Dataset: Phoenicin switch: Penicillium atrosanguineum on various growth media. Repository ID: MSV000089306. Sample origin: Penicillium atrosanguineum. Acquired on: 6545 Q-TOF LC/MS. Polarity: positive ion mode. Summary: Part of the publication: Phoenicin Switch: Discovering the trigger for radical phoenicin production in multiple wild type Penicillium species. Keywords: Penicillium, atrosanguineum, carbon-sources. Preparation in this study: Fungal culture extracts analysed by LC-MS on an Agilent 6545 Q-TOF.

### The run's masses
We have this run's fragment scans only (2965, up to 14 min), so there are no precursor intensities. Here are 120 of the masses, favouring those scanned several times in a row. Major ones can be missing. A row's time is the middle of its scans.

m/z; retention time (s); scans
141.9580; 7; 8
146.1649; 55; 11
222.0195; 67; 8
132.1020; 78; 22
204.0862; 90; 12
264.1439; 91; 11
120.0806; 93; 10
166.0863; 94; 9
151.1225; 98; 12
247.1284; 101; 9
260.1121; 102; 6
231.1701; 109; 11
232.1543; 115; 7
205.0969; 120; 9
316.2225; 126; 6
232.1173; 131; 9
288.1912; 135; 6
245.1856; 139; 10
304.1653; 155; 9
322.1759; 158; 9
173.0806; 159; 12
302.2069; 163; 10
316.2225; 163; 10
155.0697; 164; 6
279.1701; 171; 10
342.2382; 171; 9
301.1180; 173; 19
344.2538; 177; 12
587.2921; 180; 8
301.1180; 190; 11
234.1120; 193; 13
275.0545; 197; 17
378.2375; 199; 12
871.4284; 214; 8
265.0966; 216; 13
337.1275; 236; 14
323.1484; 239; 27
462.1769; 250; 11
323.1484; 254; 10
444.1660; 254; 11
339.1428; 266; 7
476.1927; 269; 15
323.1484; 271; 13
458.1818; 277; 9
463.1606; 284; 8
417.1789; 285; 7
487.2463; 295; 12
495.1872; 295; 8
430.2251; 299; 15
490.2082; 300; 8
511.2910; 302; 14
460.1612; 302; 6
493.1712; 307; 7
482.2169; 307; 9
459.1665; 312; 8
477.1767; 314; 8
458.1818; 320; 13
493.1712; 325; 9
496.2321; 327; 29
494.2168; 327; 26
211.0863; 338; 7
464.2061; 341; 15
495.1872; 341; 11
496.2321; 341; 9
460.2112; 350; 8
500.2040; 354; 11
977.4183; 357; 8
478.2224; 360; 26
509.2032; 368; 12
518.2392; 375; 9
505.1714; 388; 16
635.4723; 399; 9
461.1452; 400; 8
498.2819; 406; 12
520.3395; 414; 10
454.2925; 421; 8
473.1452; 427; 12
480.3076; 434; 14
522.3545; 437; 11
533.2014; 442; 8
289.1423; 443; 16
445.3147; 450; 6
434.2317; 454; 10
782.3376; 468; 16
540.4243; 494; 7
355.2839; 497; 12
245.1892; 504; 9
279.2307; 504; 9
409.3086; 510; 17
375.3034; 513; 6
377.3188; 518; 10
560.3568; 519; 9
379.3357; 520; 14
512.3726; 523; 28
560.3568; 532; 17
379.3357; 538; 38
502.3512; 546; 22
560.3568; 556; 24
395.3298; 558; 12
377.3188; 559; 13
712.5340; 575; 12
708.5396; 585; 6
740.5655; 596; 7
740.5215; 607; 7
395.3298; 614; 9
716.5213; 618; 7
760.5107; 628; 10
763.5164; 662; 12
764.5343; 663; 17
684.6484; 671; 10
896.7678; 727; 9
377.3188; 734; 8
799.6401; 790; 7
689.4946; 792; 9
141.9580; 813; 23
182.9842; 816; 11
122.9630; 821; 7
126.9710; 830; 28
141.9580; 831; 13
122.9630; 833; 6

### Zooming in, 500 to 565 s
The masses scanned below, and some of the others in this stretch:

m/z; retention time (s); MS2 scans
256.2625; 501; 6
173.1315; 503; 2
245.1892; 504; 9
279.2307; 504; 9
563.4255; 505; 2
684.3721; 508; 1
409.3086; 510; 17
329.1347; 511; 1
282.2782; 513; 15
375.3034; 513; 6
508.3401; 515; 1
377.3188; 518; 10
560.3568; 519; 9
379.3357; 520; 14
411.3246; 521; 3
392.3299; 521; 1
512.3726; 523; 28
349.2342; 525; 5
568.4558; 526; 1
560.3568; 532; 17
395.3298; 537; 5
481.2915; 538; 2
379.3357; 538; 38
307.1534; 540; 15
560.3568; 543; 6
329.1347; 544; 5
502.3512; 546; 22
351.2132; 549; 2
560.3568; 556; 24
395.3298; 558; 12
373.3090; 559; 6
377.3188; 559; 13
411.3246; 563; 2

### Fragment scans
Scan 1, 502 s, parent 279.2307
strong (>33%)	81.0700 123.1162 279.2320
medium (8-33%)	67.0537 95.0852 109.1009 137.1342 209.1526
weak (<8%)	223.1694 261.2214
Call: Composition C18H31O2+; not identified further.
Peaks:
  67.0537: C5H7+
  81.0700: C6H9+
  95.0852: C7H11+
  109.1009: C8H13+
  123.1162: C9H15+
  209.1526: C13H21O2+ (C5H10 lost)
  223.1694: C14H23O2+ (C4H8 lost)
  261.2214: C18H29O+ (H2O lost)
  279.2320: C18H31O2+ (precursor)

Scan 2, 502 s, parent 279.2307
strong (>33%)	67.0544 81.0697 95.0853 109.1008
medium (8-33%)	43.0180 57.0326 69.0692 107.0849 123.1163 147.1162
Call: Composition C18H31O2+; not identified further.
Peaks:
  43.0180: C2H3O+
  57.0326: C3H5O+
  67.0544: C5H7+
  69.0692: C5H9+
  81.0697: C6H9+
  95.0853: C7H11+
  107.0849: C8H11+
  109.1008: C8H13+
  123.1163: C9H15+
  147.1162: C11H15+

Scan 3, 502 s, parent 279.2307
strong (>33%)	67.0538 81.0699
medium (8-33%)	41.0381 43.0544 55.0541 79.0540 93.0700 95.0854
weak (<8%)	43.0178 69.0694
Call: [M+H]+ of FA 18:3, C18H30O2; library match, given at the level the spectrum supports. The chain is known only by its carbons and double bonds.
Peaks:
  55.0541: C4H7+
  67.0538: C5H7+
  69.0694: C5H9+
  79.0540: C6H7+
  81.0699: C6H9+
  93.0700: C7H9+
  95.0854: C7H11+

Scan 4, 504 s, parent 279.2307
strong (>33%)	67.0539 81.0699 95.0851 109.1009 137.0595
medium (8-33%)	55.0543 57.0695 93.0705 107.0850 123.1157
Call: Composition C18H31O2+; not identified further. Likely class: Fatty Acyls.
Peaks:
  55.0543: C4H7+
  57.0695: C4H9+
  67.0539: C5H7+
  81.0699: C6H9+
  93.0705: C7H9+
  95.0851: C7H11+
  107.0850: C8H11+
  109.1009: C8H13+
  123.1157: C9H15+
  137.0595: C8H9O2+

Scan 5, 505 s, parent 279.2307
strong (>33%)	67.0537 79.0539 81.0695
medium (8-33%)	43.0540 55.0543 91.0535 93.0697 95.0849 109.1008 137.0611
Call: Ion C18H31O2+, likely [M+H]+ of C18H30O2; structure open.
Peaks:
  43.0540: C3H7+
  55.0543: C4H7+
  67.0537: C5H7+
  79.0539: C6H7+
  81.0695: C6H9+
  91.0535: C7H7+
  93.0697: C7H9+
  95.0849: C7H11+
  109.1008: C8H13+

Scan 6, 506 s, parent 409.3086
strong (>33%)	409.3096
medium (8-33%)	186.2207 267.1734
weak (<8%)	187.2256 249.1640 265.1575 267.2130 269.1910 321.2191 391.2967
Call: Ranked ion formulas (unconfirmed): C20H45N2O4S+ 0.25.

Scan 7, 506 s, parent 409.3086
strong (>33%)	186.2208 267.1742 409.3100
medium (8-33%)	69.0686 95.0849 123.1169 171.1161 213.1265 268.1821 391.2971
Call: Neutral losses: H2O to 391.2971. By mass alone: 171.1161 C13H15+, 123.1169 C9H15+, 95.0849 C7H11+.

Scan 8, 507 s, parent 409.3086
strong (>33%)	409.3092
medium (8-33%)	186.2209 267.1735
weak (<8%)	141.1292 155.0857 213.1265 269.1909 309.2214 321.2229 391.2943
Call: By mass alone: 155.0857 C12H11+. Ranked ion formulas (unconfirmed): C20H45N2O4S+ 0.16.

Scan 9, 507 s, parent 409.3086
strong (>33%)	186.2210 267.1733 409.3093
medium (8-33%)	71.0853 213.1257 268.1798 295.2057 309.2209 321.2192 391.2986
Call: Neutral losses: H2O to 391.2986. By mass alone: 71.0853 C5H11+. Ranked ion formulas (unconfirmed): C20H45N2O4S+ 0.18.

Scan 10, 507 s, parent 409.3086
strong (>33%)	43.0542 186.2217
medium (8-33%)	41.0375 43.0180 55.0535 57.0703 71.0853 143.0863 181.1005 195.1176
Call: By mass alone: 71.0853 C5H11+, 57.0703 C4H9+, 55.0535 C4H7+, 43.0542 C3H7+, 43.0180 C2H3O+.

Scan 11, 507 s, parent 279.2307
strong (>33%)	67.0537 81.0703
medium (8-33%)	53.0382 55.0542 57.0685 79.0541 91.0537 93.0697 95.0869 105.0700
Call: Ion C18H31O2+, likely [M+H]+ of C18H30O2; structure open.
Peaks:
  53.0382: C4H5+
  55.0542: C4H7+
  67.0537: C5H7+
  79.0541: C6H7+
  81.0703: C6H9+
  91.0537: C7H7+
  93.0697: C7H9+
  105.0700: C8H9+

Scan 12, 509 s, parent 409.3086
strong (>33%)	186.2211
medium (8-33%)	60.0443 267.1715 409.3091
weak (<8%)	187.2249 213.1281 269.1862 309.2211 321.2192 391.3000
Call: By mass alone: 60.0443 C2H6NO+. Ranked ion formulas (unconfirmed): C20H45N2O4S+ 0.19.

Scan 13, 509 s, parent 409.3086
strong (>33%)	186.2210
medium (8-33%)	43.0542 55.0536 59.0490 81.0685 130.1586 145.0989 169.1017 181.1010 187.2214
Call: By mass alone: 169.1017 C13H13+, 130.1586 C8H20N+, 59.0490 C3H7O+, 55.0536 C4H7+, 43.0542 C3H7+. Ranked ion formulas (unconfirmed): C20H45N2O4S+ 0.11.

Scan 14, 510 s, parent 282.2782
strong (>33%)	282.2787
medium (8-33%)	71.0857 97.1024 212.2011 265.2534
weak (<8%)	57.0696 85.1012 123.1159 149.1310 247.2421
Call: Composition C18H36NO+; not identified further.
Peaks:
  57.0696: C4H9+
  71.0857: C5H11+
  85.1012: C6H13+
  123.1159: C9H15+
  212.2011: C13H26NO+ (C5H10 lost)
  247.2421: C18H31+ (H2O + NH3 lost)
  265.2534: C18H33O+ (NH3 lost)
  282.2787: C18H36NO+ (precursor)

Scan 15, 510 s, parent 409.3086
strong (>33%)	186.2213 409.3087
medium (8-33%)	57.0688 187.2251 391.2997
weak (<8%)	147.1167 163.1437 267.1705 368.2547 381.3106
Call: By mass alone: 147.1167 C11H15+. Ranked ion formulas (unconfirmed): C20H45N2O4S+ 0.15.

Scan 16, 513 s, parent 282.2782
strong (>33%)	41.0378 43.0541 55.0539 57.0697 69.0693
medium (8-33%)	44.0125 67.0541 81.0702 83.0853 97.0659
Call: Ion C18H36NO+, likely [M+H]+ of C18H35NO; structure open.
Peaks:
  41.0378: C3H5+
  43.0541: C3H7+
  44.0125: CH2NO+
  55.0539: C4H7+
  57.0697: C4H9+
  67.0541: C5H7+
  69.0693: C5H9+
  81.0702: C6H9+
  83.0853: C6H11+

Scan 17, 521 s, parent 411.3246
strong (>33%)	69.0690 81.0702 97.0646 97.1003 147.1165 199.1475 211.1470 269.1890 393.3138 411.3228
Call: Composition C28H43O2+; not identified further.
Ranked candidates for C28H42O2 [M+H]+:
  CC(C=CC(C)C(C)(C)O)C1CCC2C3=CCC4=CC(=O)CCC4(C)C3CCC21C (in silico), p=17%
  not listed, p=83%
Peaks:
  69.0690: C5H9+
  81.0702: C6H9+
  97.0646: C6H9O+
  97.1003: C7H13+
  147.1165: C11H15+
  199.1475: C15H19+
  211.1470: C16H19+
  269.1890: C19H25O+
  393.3138: C28H41O+ (H2O lost)
  411.3228: C28H43O2+ (precursor)

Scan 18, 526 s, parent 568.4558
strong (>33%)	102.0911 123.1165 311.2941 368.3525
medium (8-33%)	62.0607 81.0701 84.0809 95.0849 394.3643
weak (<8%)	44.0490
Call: Ion C33H62NO6+, likely [M+H]+ of C33H61NO6; structure open.
Ranked candidates for C33H61NO6 [M+H]+:
  CCCCCCCCCCCCCCCCCC(=O)OCCN1C(C)(C)CC(OC(=O)CCC(=O)O)CC1(C)C (in silico), p=22%
  not listed, p=78%
Peaks:
  44.0490: C2H6N+
  62.0607: C2H8NO+
  81.0701: C6H9+
  84.0809: C5H10N+
  95.0849: C7H11+
  102.0911: C5H12NO+
  123.1165: C9H15+
  311.2941: C20H39O2+
  368.3525: C23H46NO2+

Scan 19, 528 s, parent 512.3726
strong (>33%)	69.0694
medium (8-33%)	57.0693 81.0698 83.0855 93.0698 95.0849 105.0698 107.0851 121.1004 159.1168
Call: Composition C32H50NO4+; not identified further.
Peaks:
  57.0693: C4H9+
  69.0694: C5H9+
  81.0698: C6H9+
  83.0855: C6H11+
  93.0698: C7H9+
  95.0849: C7H11+
  105.0698: C8H9+
  107.0851: C8H11+
  121.1004: C9H13+
  159.1168: C12H15+

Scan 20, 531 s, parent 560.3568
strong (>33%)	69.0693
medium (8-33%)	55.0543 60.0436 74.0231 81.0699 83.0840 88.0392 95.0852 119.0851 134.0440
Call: Ion C32H50NO7+, likely [M+H]+ of C32H49NO7; structure open.
Peaks:
  55.0543: C4H7+
  60.0436: C2H6NO+
  69.0693: C5H9+
  74.0231: C2H4NO2+
  81.0699: C6H9+
  88.0392: C3H6NO2+
  95.0852: C7H11+
  119.0851: C9H11+
  134.0440: C4H8NO4+

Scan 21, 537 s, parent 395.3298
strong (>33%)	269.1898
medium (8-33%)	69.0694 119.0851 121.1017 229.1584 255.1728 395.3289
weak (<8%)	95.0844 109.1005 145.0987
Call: Composition C28H43O+; not identified further.
Peaks:
  69.0694: C5H9+
  95.0844: C7H11+
  109.1005: C8H13+
  119.0851: C9H11+
  121.1017: C9H13+
  229.1584: C16H21O+
  255.1728: C18H23O+
  269.1898: C19H25O+
  395.3289: C28H43O+ (precursor)

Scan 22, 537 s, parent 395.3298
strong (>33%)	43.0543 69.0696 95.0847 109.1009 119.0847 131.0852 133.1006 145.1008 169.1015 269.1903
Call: Tentative composition C28H43O+.
Ranked candidates:
  1alpha-hydroxyvitamin D2, C=C1C(=CC=C2CCCC3(C)C2CCC3C(C)C=CC(C)C(C)C)CC(O)CC1O as [M+H-H2O]+, p=28%
  ergosta-5,7,22,24(28)-tetraen-3beta-ol, C=C(C=CC(C)C1CCC2C3=CC=C4CC(O)CCC4(C)C3CCC21C)C(C)C as [M+H]+, p=14%
  C=C1C(=CC=C2CCCC3(C)C2CCC3C(C)CCCCC(C)(C)O)CC(O)CC1O as [M+H-2H2O]+, p=4%
  not listed, p=54%
Peaks:
  43.0543: C3H7+
  69.0696: C5H9+
  95.0847: C7H11+
  109.1009: C8H13+
  119.0847: C9H11+
  131.0852: C10H11+
  133.1006: C10H13+
  145.1008: C11H13+
  169.1015: C13H13+
  269.1903: C19H25O+

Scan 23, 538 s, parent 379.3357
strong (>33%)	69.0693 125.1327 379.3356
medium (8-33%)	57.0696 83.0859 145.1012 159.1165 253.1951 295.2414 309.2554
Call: Composition C28H43+; not identified further.
Ranked candidates:
  Ergosterol, CC(C)C(C)C=CC(C)C1CCC2C3=CC=C4CC(O)CCC4(C)C3CCC21C as [M+H-H2O]+, p=26%
  CC(C)C(C)C=CC(C)C1CCC2C3C(O)C=C4CC(O)CCC4(C)C3CCC12C as [M+H-2H2O]+, p=8%
  CC1=C(C=CC2=CCCC3(C)C2CCC3C(C)C=CC(C)C(C)C)CC(O)CC1 as [M+H-H2O]+, p=4%
  ergosta-7,22-diene-3beta,6beta-diol, CC(C)C(C)C=CC(C)C1CCC2C3=CC(O)C4CC(O)CCC4(C)C3CCC21C as [M+H-2H2O]+, p=3%
  not listed, p=59%
Peaks:
  57.0696: C4H9+
  69.0693: C5H9+
  83.0859: C6H11+
  125.1327: C9H17+
  145.1012: C11H13+
  159.1165: C12H15+
  253.1951: C19H25+
  295.2414: C22H31+ (C6H12 lost)
  379.3356: C28H43+ (precursor)

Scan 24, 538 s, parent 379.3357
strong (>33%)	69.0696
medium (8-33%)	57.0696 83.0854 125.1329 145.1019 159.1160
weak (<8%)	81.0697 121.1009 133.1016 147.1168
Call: Composition C28H43+; not identified further. Likely class: Steroids and steroid derivatives.
Ranked candidates:
  Ergosterol, CC(C)C(C)C=CC(C)C1CCC2C3=CC=C4CC(O)CCC4(C)C3CCC21C as [M+H-H2O]+, p=26%
  CC(C)C(C)C=CC(C)C1CCC2C3C(O)C=C4CC(O)CCC4(C)C3CCC12C as [M+H-2H2O]+, p=8%
  CC1=C(C=CC2=CCCC3(C)C2CCC3C(C)C=CC(C)C(C)C)CC(O)CC1 as [M+H-H2O]+, p=4%
  ergosta-7,22-diene-3beta,6beta-diol, CC(C)C(C)C=CC(C)C1CCC2C3=CC(O)C4CC(O)CCC4(C)C3CCC21C as [M+H-2H2O]+, p=3%
  not listed, p=59%
Peaks:
  57.0696: C4H9+
  69.0696: C5H9+
  81.0697: C6H9+
  83.0854: C6H11+
  121.1009: C9H13+
  125.1329: C9H17+
  133.1016: C10H13+
  145.1019: C11H13+
  147.1168: C11H15+
  159.1160: C12H15+

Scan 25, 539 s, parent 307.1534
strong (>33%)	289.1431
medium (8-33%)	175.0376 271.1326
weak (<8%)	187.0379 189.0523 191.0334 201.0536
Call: Ion C17H23O5+, likely [M+H]+ of C17H22O5; structure open.
Peaks:
  271.1326: C17H19O3+ (2 H2O lost)
  289.1431: C17H21O4+ (H2O lost)

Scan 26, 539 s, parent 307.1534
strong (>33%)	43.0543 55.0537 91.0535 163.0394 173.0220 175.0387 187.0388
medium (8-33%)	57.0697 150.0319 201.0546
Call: Ion C17H23O5+, likely [M+H]+ of C17H22O5; structure open.
Ranked candidates for C17H22O5 [M+H]+:
  CCCCCCCC1CC2=CC(=O)C(C(=O)O)=C(O)C2=CO1, p=15%
  not listed, p=85%
Peaks:
  43.0543: C3H7+
  55.0537: C4H7+
  57.0697: C4H9+
  91.0535: C7H7+
  150.0319: C8H6O3+•
  163.0394: C9H7O3+
  175.0387: C10H7O3+

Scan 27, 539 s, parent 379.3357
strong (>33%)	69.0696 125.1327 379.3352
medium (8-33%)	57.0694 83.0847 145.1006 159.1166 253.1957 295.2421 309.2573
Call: Composition C28H43+; not identified further.
Ranked candidates:
  Ergosterol, CC(C)C(C)C=CC(C)C1CCC2C3=CC=C4CC(O)CCC4(C)C3CCC21C as [M+H-H2O]+, p=26%
  CC(C)C(C)C=CC(C)C1CCC2C3C(O)C=C4CC(O)CCC4(C)C3CCC12C as [M+H-2H2O]+, p=8%
  CC1=C(C=CC2=CCCC3(C)C2CCC3C(C)C=CC(C)C(C)C)CC(O)CC1 as [M+H-H2O]+, p=4%
  ergosta-7,22-diene-3beta,6beta-diol, CC(C)C(C)C=CC(C)C1CCC2C3=CC(O)C4CC(O)CCC4(C)C3CCC21C as [M+H-2H2O]+, p=3%
  not listed, p=59%
Peaks:
  57.0694: C4H9+
  69.0696: C5H9+
  83.0847: C6H11+
  125.1327: C9H17+
  145.1006: C11H13+
  159.1166: C12H15+
  253.1957: C19H25+
  295.2421: C22H31+ (C6H12 lost)
  309.2573: C23H33+ (C5H10 lost)
  379.3352: C28H43+ (precursor)

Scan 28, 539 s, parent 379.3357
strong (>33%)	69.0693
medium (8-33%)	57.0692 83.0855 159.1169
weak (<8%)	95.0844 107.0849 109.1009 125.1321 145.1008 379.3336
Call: Composition C28H43+; not identified further.
Ranked candidates:
  Ergosterol, CC(C)C(C)C=CC(C)C1CCC2C3=CC=C4CC(O)CCC4(C)C3CCC21C as [M+H-H2O]+, p=26%
  CC(C)C(C)C=CC(C)C1CCC2C3C(O)C=C4CC(O)CCC4(C)C3CCC12C as [M+H-2H2O]+, p=8%
  CC1=C(C=CC2=CCCC3(C)C2CCC3C(C)C=CC(C)C(C)C)CC(O)CC1 as [M+H-H2O]+, p=4%
  ergosta-7,22-diene-3beta,6beta-diol, CC(C)C(C)C=CC(C)C1CCC2C3=CC(O)C4CC(O)CCC4(C)C3CCC21C as [M+H-2H2O]+, p=3%
  not listed, p=59%
Peaks:
  57.0692: C4H9+
  69.0693: C5H9+
  83.0855: C6H11+
  95.0844: C7H11+
  107.0849: C8H11+
  109.1009: C8H13+
  125.1321: C9H17+
  145.1008: C11H13+
  159.1169: C12H15+
  379.3336: C28H43+ (precursor)

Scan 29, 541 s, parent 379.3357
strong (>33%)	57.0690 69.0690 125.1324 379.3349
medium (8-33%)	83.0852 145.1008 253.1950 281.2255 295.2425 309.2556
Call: Composition C28H43+; not identified further.
Ranked candidates:
  Ergosterol, CC(C)C(C)C=CC(C)C1CCC2C3=CC=C4CC(O)CCC4(C)C3CCC21C as [M+H-H2O]+, p=26%
  CC(C)C(C)C=CC(C)C1CCC2C3C(O)C=C4CC(O)CCC4(C)C3CCC12C as [M+H-2H2O]+, p=8%
  CC1=C(C=CC2=CCCC3(C)C2CCC3C(C)C=CC(C)C(C)C)CC(O)CC1 as [M+H-H2O]+, p=4%
  ergosta-7,22-diene-3beta,6beta-diol, CC(C)C(C)C=CC(C)C1CCC2C3=CC(O)C4CC(O)CCC4(C)C3CCC21C as [M+H-2H2O]+, p=3%
  not listed, p=59%
Peaks:
  57.0690: C4H9+
  69.0690: C5H9+
  83.0852: C6H11+
  125.1324: C9H17+
  145.1008: C11H13+
  253.1950: C19H25+
  281.2255: C21H29+ (C7H14 lost)
  295.2425: C22H31+ (C6H12 lost)
  379.3349: C28H43+ (precursor)

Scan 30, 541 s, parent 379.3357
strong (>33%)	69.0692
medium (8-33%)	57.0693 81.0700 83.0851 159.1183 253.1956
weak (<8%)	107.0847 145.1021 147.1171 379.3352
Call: Composition C28H43+; not identified further.
Ranked candidates:
  Ergosterol, CC(C)C(C)C=CC(C)C1CCC2C3=CC=C4CC(O)CCC4(C)C3CCC21C as [M+H-H2O]+, p=26%
  CC(C)C(C)C=CC(C)C1CCC2C3C(O)C=C4CC(O)CCC4(C)C3CCC12C as [M+H-2H2O]+, p=8%
  CC1=C(C=CC2=CCCC3(C)C2CCC3C(C)C=CC(C)C(C)C)CC(O)CC1 as [M+H-H2O]+, p=4%
  ergosta-7,22-diene-3beta,6beta-diol, CC(C)C(C)C=CC(C)C1CCC2C3=CC(O)C4CC(O)CCC4(C)C3CCC21C as [M+H-2H2O]+, p=3%
  not listed, p=59%
Peaks:
  57.0693: C4H9+
  69.0692: C5H9+
  81.0700: C6H9+
  83.0851: C6H11+
  107.0847: C8H11+
  147.1171: C11H15+
  253.1956: C19H25+
  379.3352: C28H43+ (precursor)

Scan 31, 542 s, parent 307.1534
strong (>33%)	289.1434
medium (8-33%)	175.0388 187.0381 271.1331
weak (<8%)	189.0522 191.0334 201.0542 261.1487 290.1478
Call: Ion C17H23O5+, likely [M+H]+ of C17H22O5; structure open.
Peaks:
  175.0388: C10H7O3+
  271.1331: C17H19O3+ (2 H2O lost)
  289.1434: C17H21O4+ (H2O lost)

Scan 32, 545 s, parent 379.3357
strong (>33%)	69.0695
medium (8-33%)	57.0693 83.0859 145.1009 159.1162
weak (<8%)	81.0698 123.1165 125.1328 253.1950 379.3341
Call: Composition C28H43+; not identified further.
Ranked candidates:
  Ergosterol, CC(C)C(C)C=CC(C)C1CCC2C3=CC=C4CC(O)CCC4(C)C3CCC21C as [M+H-H2O]+, p=26%
  CC(C)C(C)C=CC(C)C1CCC2C3C(O)C=C4CC(O)CCC4(C)C3CCC12C as [M+H-2H2O]+, p=8%
  CC1=C(C=CC2=CCCC3(C)C2CCC3C(C)C=CC(C)C(C)C)CC(O)CC1 as [M+H-H2O]+, p=4%
  ergosta-7,22-diene-3beta,6beta-diol, CC(C)C(C)C=CC(C)C1CCC2C3=CC(O)C4CC(O)CCC4(C)C3CCC21C as [M+H-2H2O]+, p=3%
  not listed, p=59%
Peaks:
  57.0693: C4H9+
  69.0695: C5H9+
  81.0698: C6H9+
  83.0859: C6H11+
  123.1165: C9H15+
  125.1328: C9H17+
  145.1009: C11H13+
  159.1162: C12H15+
  253.1950: C19H25+
  379.3341: C28H43+ (precursor)

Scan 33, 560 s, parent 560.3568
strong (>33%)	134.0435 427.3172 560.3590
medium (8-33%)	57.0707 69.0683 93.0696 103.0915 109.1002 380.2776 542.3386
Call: Composition C32H50NO7+; not identified further. This scan alone may not settle the call.

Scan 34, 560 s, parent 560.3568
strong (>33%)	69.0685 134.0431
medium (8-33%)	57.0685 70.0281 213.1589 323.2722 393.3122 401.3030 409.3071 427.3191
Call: Composition C32H50NO7+; not identified further. This scan alone may not settle the call.

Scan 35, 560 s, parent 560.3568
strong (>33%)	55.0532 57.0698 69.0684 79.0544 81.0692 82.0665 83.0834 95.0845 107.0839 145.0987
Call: Tentative composition C32H50NO7+.

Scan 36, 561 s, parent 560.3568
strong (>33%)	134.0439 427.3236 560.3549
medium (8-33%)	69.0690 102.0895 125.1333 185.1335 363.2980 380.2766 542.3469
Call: Tentative composition C32H50NO7+.
Peaks:
  69.0690: C5H9+
  134.0439: C4H8NO4+
  427.3236: C31H41N+•
  542.3469: C32H48NO6+ (H2O lost)
  560.3549: C32H50NO7+ (precursor)

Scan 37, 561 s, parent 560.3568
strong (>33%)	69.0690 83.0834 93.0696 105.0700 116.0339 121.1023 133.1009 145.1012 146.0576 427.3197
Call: Tentative composition C32H50NO7+.
Peaks:
  69.0690: C5H9+
  93.0696: C7H9+
  105.0700: C8H9+
  116.0339: C4H6NO3+
  133.1009: C10H13+
  145.1012: C11H13+
  427.3197: C28H43O3+

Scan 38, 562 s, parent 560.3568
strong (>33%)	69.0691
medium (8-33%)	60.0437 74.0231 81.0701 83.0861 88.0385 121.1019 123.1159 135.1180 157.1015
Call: Tentative composition C32H50NO7+.
Peaks:
  60.0437: C2H6NO+
  69.0691: C5H9+
  74.0231: C2H4NO2+
  81.0701: C6H9+
  83.0861: C6H11+
  88.0385: C3H6NO2+
  121.1019: C9H13+
  123.1159: C9H15+
  157.1015: C12H13+

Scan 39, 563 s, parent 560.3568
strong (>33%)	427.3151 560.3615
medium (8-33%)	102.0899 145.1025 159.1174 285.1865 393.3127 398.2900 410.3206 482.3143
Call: Unassigned.

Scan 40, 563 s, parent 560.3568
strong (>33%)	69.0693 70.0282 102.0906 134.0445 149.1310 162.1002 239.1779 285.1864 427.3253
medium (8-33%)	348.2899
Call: Tentative composition C32H50NO7+.
Peaks:
  69.0693: C5H9+
  70.0282: C3H4NO+
  102.0906: C5H12NO+
  134.0445: C4H8NO4+
  348.2899: C22H38NO2+

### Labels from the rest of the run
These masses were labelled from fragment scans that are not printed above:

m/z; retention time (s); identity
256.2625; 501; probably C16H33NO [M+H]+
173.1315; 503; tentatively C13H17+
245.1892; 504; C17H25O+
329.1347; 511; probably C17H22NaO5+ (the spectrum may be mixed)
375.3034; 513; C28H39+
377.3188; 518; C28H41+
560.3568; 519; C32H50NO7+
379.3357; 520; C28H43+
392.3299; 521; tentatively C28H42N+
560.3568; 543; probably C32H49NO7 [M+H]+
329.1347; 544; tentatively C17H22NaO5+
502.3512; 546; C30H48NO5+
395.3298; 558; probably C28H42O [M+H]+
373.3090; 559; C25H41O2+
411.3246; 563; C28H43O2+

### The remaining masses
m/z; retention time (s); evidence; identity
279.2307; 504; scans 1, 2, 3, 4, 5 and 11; putatively FA 18:3, C18H30O2 [M+H]+
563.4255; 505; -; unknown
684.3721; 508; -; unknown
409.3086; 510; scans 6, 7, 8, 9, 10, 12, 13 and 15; unknown
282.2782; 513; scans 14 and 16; probably C18H35NO [M+H]+
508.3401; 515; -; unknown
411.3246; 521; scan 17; C28H43O2+
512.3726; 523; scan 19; C32H50NO4+
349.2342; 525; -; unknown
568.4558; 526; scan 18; probably C33H61NO6 [M+H]+
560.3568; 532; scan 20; probably C32H49NO7 [M+H]+
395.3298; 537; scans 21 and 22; C28H43O+
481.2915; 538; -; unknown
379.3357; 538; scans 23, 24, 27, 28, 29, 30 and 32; C28H43+
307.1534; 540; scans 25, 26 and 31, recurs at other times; probably C17H22O5 [M+H]+ (perhaps background, or a peak's tail)
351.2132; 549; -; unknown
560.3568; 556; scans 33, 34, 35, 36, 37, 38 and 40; probably C32H50NO7+
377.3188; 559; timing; probably [M+H-H2O]+ of the molecule that gives 395.3298 (C28H42O)

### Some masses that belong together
- At 558 s, 2 masses probably come from one molecule, C28H42O: 395.3298 [M+H]+ and 377.3188 [M+H-H2O]+.